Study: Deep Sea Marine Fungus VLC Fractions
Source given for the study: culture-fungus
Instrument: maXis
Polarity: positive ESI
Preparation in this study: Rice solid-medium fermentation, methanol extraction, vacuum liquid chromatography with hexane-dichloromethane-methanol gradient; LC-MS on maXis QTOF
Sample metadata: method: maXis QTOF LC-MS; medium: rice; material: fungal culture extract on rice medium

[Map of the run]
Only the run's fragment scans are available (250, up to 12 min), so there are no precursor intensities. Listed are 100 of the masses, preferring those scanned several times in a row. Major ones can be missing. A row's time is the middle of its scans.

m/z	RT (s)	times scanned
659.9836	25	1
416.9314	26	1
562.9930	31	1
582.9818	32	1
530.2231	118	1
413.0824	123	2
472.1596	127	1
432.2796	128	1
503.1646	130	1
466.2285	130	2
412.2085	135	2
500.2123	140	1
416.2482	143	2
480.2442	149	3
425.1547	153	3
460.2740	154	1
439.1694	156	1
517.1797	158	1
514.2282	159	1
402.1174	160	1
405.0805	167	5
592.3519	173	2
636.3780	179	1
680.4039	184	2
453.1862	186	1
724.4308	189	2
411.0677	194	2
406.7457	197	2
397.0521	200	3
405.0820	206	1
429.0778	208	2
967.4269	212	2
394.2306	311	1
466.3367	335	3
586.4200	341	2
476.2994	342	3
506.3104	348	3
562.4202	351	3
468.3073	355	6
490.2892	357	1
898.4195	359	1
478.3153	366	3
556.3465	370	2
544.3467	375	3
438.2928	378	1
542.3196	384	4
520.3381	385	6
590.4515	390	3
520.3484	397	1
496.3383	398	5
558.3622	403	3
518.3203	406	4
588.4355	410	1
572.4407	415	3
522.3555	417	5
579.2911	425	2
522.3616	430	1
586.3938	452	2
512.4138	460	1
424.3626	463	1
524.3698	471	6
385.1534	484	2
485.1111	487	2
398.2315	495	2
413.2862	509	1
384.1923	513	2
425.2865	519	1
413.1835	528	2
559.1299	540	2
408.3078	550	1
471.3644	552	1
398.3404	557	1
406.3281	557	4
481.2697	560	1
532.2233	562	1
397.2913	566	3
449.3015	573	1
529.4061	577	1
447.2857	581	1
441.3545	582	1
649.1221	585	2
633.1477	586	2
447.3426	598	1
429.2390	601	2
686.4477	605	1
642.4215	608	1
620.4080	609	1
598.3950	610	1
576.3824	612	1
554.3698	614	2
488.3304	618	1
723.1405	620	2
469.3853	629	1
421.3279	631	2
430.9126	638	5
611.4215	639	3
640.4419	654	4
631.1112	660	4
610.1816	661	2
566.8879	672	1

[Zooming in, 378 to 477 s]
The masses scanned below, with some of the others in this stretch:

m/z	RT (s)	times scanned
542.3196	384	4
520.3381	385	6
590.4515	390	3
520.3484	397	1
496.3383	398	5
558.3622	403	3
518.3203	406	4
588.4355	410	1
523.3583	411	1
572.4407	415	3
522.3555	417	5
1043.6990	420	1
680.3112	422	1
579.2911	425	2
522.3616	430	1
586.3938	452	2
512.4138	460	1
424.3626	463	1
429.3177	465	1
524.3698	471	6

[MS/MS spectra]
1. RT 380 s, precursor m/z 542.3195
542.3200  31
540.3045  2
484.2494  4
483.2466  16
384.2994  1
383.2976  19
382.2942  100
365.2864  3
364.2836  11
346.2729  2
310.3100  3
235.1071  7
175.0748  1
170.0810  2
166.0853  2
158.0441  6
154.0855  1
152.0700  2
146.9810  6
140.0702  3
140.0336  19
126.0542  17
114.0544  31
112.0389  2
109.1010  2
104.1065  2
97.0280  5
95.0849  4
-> A weak lead: LPC 18:2, C26H50NO7P, [M+Na]+. This scan alone may not settle the call. Confidence 0.52.
Peaks:
  m/z 95.0849 C7H11+
  m/z 97.0280 C5H5O2+
  m/z 114.0544 C5H8NO2+
  m/z 126.0542 C6H8NO2+
  m/z 140.0336 C6H6NO3+
  m/z 146.9810 C2H5NaO4P+
  m/z 158.0441 C6H8NO4+
  m/z 235.1071 C8H21NaO4P+
  m/z 364.2836 C22H38NO3+
  m/z 382.2942 C22H40NO4+
  m/z 483.2466 C23H41NaO7P+ (C3H9N lost)
  m/z 542.3200 precursor

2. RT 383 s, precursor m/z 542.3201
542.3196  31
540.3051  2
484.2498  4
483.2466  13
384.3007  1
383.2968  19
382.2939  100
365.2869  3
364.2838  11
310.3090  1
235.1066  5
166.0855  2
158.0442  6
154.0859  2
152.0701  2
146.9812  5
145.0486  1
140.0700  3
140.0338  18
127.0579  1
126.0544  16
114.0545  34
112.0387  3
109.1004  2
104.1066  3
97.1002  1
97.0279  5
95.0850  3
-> A weak lead: LPC 18:2, C26H50NO7P, [M+Na]+. This scan alone may not settle the call. Confidence 0.52.
Peaks:
  m/z 97.0279 C5H5O2+
  m/z 114.0545 C5H8NO2+
  m/z 126.0544 C6H8NO2+
  m/z 140.0338 C6H6NO3+
  m/z 146.9812 C2H5NaO4P+
  m/z 158.0442 C6H8NO4+
  m/z 235.1066 C8H21NaO4P+
  m/z 364.2838 C22H38NO3+
  m/z 382.2939 C22H40NO4+
  m/z 483.2466 C23H41NaO7P+ (C3H9N lost)
  m/z 542.3196 precursor

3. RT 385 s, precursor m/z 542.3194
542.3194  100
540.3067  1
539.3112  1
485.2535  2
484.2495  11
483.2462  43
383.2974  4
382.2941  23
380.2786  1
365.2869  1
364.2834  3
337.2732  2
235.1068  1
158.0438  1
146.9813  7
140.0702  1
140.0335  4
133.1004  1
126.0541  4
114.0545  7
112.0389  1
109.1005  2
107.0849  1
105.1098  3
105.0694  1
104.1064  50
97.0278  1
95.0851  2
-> A weak lead: LPC 18:2, C26H50NO7P, [M+Na]+. Confidence 0.51.
Peaks:
  m/z 95.0851 C7H11+
  m/z 104.1064 C5H14NO+
  m/z 114.0545 C5H8NO2+
  m/z 126.0541 C6H8NO2+
  m/z 140.0335 C6H6NO3+
  m/z 146.9813 C2H5NaO4P+
  m/z 364.2834 C22H38NO3+
  m/z 382.2941 C22H40NO4+
  m/z 483.2462 C23H41NaO7P+ (C3H9N lost)
  m/z 542.3194 precursor

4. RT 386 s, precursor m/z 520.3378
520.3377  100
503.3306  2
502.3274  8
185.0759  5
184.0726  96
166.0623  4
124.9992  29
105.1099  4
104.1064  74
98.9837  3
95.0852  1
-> Comes out with scan 1, and together they fit one molecule, C26H50NO7P, as [M+Na]+ there and [M+H]+ here. Lipid: LPC 18:2 (C26H50NO7P, [M+H]+).
Peaks:
  m/z 104.1064 C5H14NO+
  m/z 124.9992 C2H6O4P+
  m/z 184.0726 C5H15NO4P+
  m/z 502.3274 C26H49NO6P+ (H2O lost)
  m/z 520.3377 precursor

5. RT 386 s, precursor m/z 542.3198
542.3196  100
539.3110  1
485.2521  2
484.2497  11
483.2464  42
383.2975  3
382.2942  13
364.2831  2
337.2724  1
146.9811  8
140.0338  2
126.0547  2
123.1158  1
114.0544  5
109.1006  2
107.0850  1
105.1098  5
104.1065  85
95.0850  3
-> Comes out with scan 4, and together they fit one molecule, C26H50NO7P, as [M+H]+ there and [M+Na]+ here. A weak lead: LPC 18:2, C26H50NO7P, [M+Na]+. Confidence 0.56.
Peaks:
  m/z 104.1065 C5H14NO+
  m/z 114.0544 C5H8NO2+
  m/z 146.9811 C2H5NaO4P+
  m/z 382.2942 C22H40NO4+
  m/z 483.2464 C23H41NaO7P+ (C3H9N lost)
  m/z 542.3196 precursor

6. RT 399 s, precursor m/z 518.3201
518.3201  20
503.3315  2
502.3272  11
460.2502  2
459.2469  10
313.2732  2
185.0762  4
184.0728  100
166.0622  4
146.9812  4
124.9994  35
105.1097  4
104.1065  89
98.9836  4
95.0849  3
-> Likely formula C26H48NO7P ([M+H]+, ion C26H49NO7P+). Confidence 0.87. Class: Glycerophospholipids.
Peaks:
  m/z 104.1065 C5H14NO+
  m/z 124.9994 C2H6O4P+
  m/z 166.0622 C5H13NO3P+
  m/z 184.0728 C5H15NO4P+
  m/z 518.3201 precursor

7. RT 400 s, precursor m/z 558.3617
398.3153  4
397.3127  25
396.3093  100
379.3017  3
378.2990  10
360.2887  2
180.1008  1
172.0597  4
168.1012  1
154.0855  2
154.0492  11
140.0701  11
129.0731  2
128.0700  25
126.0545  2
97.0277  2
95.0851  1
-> Likely formula C29H51NO9 ([M+H]+, ion C29H52NO9+). Confidence 0.99.
Peaks:
  m/z 128.0700 C6H10NO2+
  m/z 140.0701 C7H10NO2+
  m/z 154.0492 C7H8NO3+
  m/z 172.0597 C7H10NO4+
  m/z 378.2990 C23H40NO3+
  m/z 396.3093 C23H42NO4+

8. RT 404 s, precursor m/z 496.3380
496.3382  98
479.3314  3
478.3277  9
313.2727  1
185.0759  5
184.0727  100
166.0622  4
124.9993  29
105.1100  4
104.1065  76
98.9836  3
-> Fragments are those of a lysophosphatidylcholine. Mass fits LPC 16:0, C24H50NO7P, as [M+H]+.
Peaks:
  m/z 104.1065 C5H14NO+
  m/z 124.9993 C2H6O4P+
  m/z 166.0622 C5H13NO3P+
  m/z 184.0727 C5H15NO4P+
  m/z 478.3277 C24H49NO6P+ (H2O lost)
  m/z 496.3382 precursor

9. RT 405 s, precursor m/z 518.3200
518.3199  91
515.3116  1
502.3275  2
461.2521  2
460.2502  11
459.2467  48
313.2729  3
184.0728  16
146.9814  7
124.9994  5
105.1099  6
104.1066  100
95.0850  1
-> [M+Na]+ of LPC 16:0, C24H50NO7P; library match, given at the level the spectrum supports. Belongs to lysophosphatidylcholine.
Peaks:
  m/z 95.0850 C7H11+
  m/z 104.1066 C5H14NO+
  m/z 146.9814 C2H5NaO4P+
  m/z 313.2729 C19H37O3+
  m/z 459.2467 C21H41NaO7P+ (C3H9N lost)
  m/z 518.3199 precursor

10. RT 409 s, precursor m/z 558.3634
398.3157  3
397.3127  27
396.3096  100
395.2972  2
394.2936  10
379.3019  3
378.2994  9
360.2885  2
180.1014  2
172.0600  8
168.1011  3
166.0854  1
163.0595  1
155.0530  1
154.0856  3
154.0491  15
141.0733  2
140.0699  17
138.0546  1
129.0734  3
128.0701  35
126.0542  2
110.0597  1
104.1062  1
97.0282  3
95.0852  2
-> [M+H]+ of C29H51NO9; a weak lead is Epicoccamide, CC(CCCCCCCCCCCCCCOC1OC(CO)C(O)C(O)C1O)C(O)=C1C(=O)C(C)N(C)C1=O or something close to it. Confidence 0.58. Class: Fatty Acyls.
Peaks:
  m/z 128.0701 C6H10NO2+
  m/z 140.0699 C7H10NO2+
  m/z 154.0491 C7H8NO3+
  m/z 172.0600 C7H10NO4+
  m/z 378.2994 C23H40NO3+
  m/z 394.2936 C23H40NO4+
  m/z 396.3096 C23H42NO4+

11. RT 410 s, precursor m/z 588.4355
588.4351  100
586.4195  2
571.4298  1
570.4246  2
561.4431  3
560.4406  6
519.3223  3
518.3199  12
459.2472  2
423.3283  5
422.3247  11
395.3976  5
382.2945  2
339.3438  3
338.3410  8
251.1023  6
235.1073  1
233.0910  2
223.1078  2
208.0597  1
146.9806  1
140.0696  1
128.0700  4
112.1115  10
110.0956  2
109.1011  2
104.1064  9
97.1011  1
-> Precursor loses H2O to 570.4246, CO to 560.4406. Fragments with one fitting formula: 128.0700 C6H10NO2+, 112.1115 C7H14N+, 110.0956 C7H12N+, 109.1011 C8H13+, 104.1064 C5H14NO+, 97.1011 C7H13+. No formula scored well. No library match.

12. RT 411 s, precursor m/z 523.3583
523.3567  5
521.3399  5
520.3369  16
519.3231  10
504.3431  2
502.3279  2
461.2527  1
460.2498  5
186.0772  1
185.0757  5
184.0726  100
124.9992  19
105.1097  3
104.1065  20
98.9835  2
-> Ion formula C26H53NO7P+; adduct and structure open. Confidence 0.96. Class: Glycerophospholipids. The selected precursor is its M+1 isotope peak.

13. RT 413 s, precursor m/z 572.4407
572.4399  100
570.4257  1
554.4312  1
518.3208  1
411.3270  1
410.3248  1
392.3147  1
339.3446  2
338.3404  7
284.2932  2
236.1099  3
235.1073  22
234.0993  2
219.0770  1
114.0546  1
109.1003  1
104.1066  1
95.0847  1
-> Ion formula probably C34H58N3O4+. Confidence 0.59.
Peaks:
  m/z 95.0847 C7H11+
  m/z 109.1003 C8H13+
  m/z 234.0993 C12H14N2O3+•
  m/z 235.1073 C12H15N2O3+
  m/z 284.2932 C18H38NO+
  m/z 338.3404 C22H44NO+
  m/z 572.4399 precursor

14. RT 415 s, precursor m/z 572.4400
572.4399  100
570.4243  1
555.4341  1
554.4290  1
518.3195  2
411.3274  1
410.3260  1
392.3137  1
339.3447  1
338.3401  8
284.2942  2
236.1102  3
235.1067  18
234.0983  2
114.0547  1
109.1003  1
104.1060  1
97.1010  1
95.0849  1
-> Ion formula probably C34H58N3O4+. Confidence 0.59.
Peaks:
  m/z 95.0849 C7H11+
  m/z 104.1060 C5H14NO+
  m/z 109.1003 C8H13+
  m/z 234.0983 C12H14N2O3+•
  m/z 235.1067 C12H15N2O3+
  m/z 284.2942 C18H38NO+
  m/z 338.3401 C22H44NO+
  m/z 392.3137 C24H42NO3+
  m/z 410.3260 C24H44NO4+
  m/z 554.4290 C34H56N3O3+ (H2O lost)
  m/z 572.4399 precursor

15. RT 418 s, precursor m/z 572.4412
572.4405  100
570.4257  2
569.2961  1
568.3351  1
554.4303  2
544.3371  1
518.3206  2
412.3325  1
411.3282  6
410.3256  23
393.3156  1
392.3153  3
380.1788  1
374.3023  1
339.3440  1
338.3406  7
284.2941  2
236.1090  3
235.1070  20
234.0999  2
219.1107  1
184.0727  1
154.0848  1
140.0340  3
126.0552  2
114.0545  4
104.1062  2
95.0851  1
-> Ion formula probably C34H58N3O4+. Confidence 0.59.
Peaks:
  m/z 95.0851 C7H11+
  m/z 104.1062 C5H14NO+
  m/z 114.0545 C5H8NO2+
  m/z 126.0552 C6H8NO2+
  m/z 140.0340 C6H6NO3+
  m/z 235.1070 C12H15N2O3+
  m/z 284.2941 C18H38NO+
  m/z 338.3406 C22H44NO+
  m/z 392.3153 C24H42NO3+
  m/z 410.3256 C24H44NO4+
  m/z 554.4303 C34H56N3O3+ (H2O lost)
  m/z 572.4405 precursor

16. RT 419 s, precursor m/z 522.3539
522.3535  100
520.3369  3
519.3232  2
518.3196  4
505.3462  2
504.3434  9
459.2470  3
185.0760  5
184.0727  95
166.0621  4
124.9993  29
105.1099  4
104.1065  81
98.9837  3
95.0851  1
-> Level 3: LPC 18:1 | C26H52NO7P | [M+H]+.
Peaks:
  m/z 104.1065 C5H14NO+
  m/z 124.9993 C2H6O4P+
  m/z 166.0621 C5H13NO3P+
  m/z 184.0727 C5H15NO4P+
  m/z 504.3434 C26H51NO6P+ (H2O lost)
  m/z 522.3535 precursor

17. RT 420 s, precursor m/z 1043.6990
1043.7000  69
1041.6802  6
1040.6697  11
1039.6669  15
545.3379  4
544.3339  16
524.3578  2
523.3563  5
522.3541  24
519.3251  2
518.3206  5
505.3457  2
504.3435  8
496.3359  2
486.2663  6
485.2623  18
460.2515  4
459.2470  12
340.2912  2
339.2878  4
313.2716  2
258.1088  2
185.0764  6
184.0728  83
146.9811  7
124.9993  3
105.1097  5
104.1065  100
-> Ion formula C52H105N2O14P2+; adduct and structure open. Confidence 0.99. Class: Glycerophospholipids.
Peaks:
  m/z 104.1065 C5H14NO+
  m/z 184.0728 C5H15NO4P+
  m/z 339.2878 C21H39O3+
  m/z 459.2470 C25H35N2O6+
  m/z 485.2623 C27H37N2O6+
  m/z 504.3435 C26H51NO6P+
  m/z 1043.7000 precursor

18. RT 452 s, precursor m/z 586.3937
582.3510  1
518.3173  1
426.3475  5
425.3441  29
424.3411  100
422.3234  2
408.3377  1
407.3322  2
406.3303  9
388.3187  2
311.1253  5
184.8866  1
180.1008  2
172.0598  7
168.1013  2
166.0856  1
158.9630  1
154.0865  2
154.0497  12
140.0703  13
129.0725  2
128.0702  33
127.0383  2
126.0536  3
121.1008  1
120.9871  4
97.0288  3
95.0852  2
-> Likely formula C31H55NO9 ([M+H]+, ion C31H56NO9+). Confidence 0.97. Class: Fatty Acyls.
Candidates for C31H55NO9 [M+H]+, with the chance of each:
  epicoccamide D, CC(CCCCCCCCCCCCCCCCOC1OC(CO)C(O)C(O)C1O)C(O)=C1C(=O)C(C)N(C)C1=O, p=41%
  none of these, p=59%
Peaks:
  m/z 128.0702 C6H10NO2+
  m/z 140.0703 C7H10NO2+
  m/z 154.0497 C7H8NO3+
  m/z 172.0598 C7H10NO4+
  m/z 406.3303 C25H44NO3+
  m/z 424.3411 C25H46NO4+

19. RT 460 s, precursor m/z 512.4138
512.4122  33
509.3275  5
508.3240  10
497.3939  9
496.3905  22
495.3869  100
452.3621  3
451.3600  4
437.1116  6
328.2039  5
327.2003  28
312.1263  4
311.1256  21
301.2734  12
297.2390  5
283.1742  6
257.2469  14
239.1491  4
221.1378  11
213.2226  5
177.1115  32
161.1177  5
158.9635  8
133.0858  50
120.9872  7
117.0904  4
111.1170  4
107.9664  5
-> [M+NH4]+ of C26H54O8; a weak lead is Dodecylheptaglycol, CCCCCCCCCCCCOCCOCCOCCOCCOCCOCCOCCO or something close to it. Confidence 0.50.
Candidates for C26H54O8 [M+NH4]+, with the chance of each:
  Dodecylheptaglycol, CCCCCCCCCCCCOCCOCCOCCOCCOCCOCCOCCO, p=42%
  none of these, p=58%
Peaks:
  m/z 133.0858 C6H13O3+
  m/z 177.1115 C8H17O4+
  m/z 221.1378 C10H21O5+
  m/z 257.2469 C16H33O2+
  m/z 283.1742 C12H27O7+
  m/z 327.2003 C14H31O8+
  m/z 451.3600 C24H51O7+ (C2H7NO lost)
  m/z 495.3869 C26H55O8+ (NH3 lost)
  m/z 512.4122 precursor

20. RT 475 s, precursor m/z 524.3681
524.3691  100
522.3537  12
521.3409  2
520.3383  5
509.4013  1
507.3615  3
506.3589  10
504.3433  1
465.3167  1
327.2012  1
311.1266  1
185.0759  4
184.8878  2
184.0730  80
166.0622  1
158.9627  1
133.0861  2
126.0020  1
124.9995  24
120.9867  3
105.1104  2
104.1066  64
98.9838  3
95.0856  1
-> Lipid: LPC 18:0 (C26H54NO7P, [M+H]+).
Peaks:
  m/z 104.1066 C5H14NO+
  m/z 124.9995 C2H6O4P+
  m/z 184.0730 C5H15NO4P+
  m/z 506.3589 C26H53NO6P+ (H2O lost)
  m/z 524.3691 precursor

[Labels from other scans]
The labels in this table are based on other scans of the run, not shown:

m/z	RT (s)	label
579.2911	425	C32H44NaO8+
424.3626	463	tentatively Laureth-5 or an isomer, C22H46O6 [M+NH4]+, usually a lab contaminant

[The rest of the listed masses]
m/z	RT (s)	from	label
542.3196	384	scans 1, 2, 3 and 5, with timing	probably [M+Na]+ of the molecule that gives 520.3381 (LPC 18:2)
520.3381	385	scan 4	LPC 18:2, C26H50NO7P [M+H]+
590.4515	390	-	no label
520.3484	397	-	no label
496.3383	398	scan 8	LPC 16:0, C24H50NO7P [M+H]+
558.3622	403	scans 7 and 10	tentatively Epicoccamide or an isomer, C29H51NO9 [M+H]+
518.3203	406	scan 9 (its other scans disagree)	putatively LPC 16:0, C24H50NO7P [M+Na]+
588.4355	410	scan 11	no label
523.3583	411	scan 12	perhaps an isotope peak of C26H53NO7P+
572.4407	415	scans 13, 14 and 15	tentatively C34H58N3O4+
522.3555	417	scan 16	LPC 18:1, C26H52NO7P [M+H]+
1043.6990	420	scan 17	C52H105N2O14P2+
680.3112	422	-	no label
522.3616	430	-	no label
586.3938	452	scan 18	probably C31H55NO9 [M+H]+
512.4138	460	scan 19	tentatively Dodecylheptaglycol or an isomer, C26H54O8 [M+NH4]+, usually a lab contaminant
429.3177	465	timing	probably [M+Na]+ of the molecule that gives 424.3626 (tentatively Laureth-5 or an isomer), usually a lab contaminant
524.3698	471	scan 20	LPC 18:0, C26H54NO7P [M+H]+

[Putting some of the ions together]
- At 385 s, 2 masses probably come from one molecule, LPC 18:2 (C26H50NO7P): 520.3381 [M+H]+ and 542.3196 [M+Na]+.
- At 463 s, 2 masses probably come from one molecule, tentatively Laureth-5 or an isomer (C22H46O6), usually a lab contaminant: 424.3626 [M+NH4]+ and 429.3177 [M+Na]+.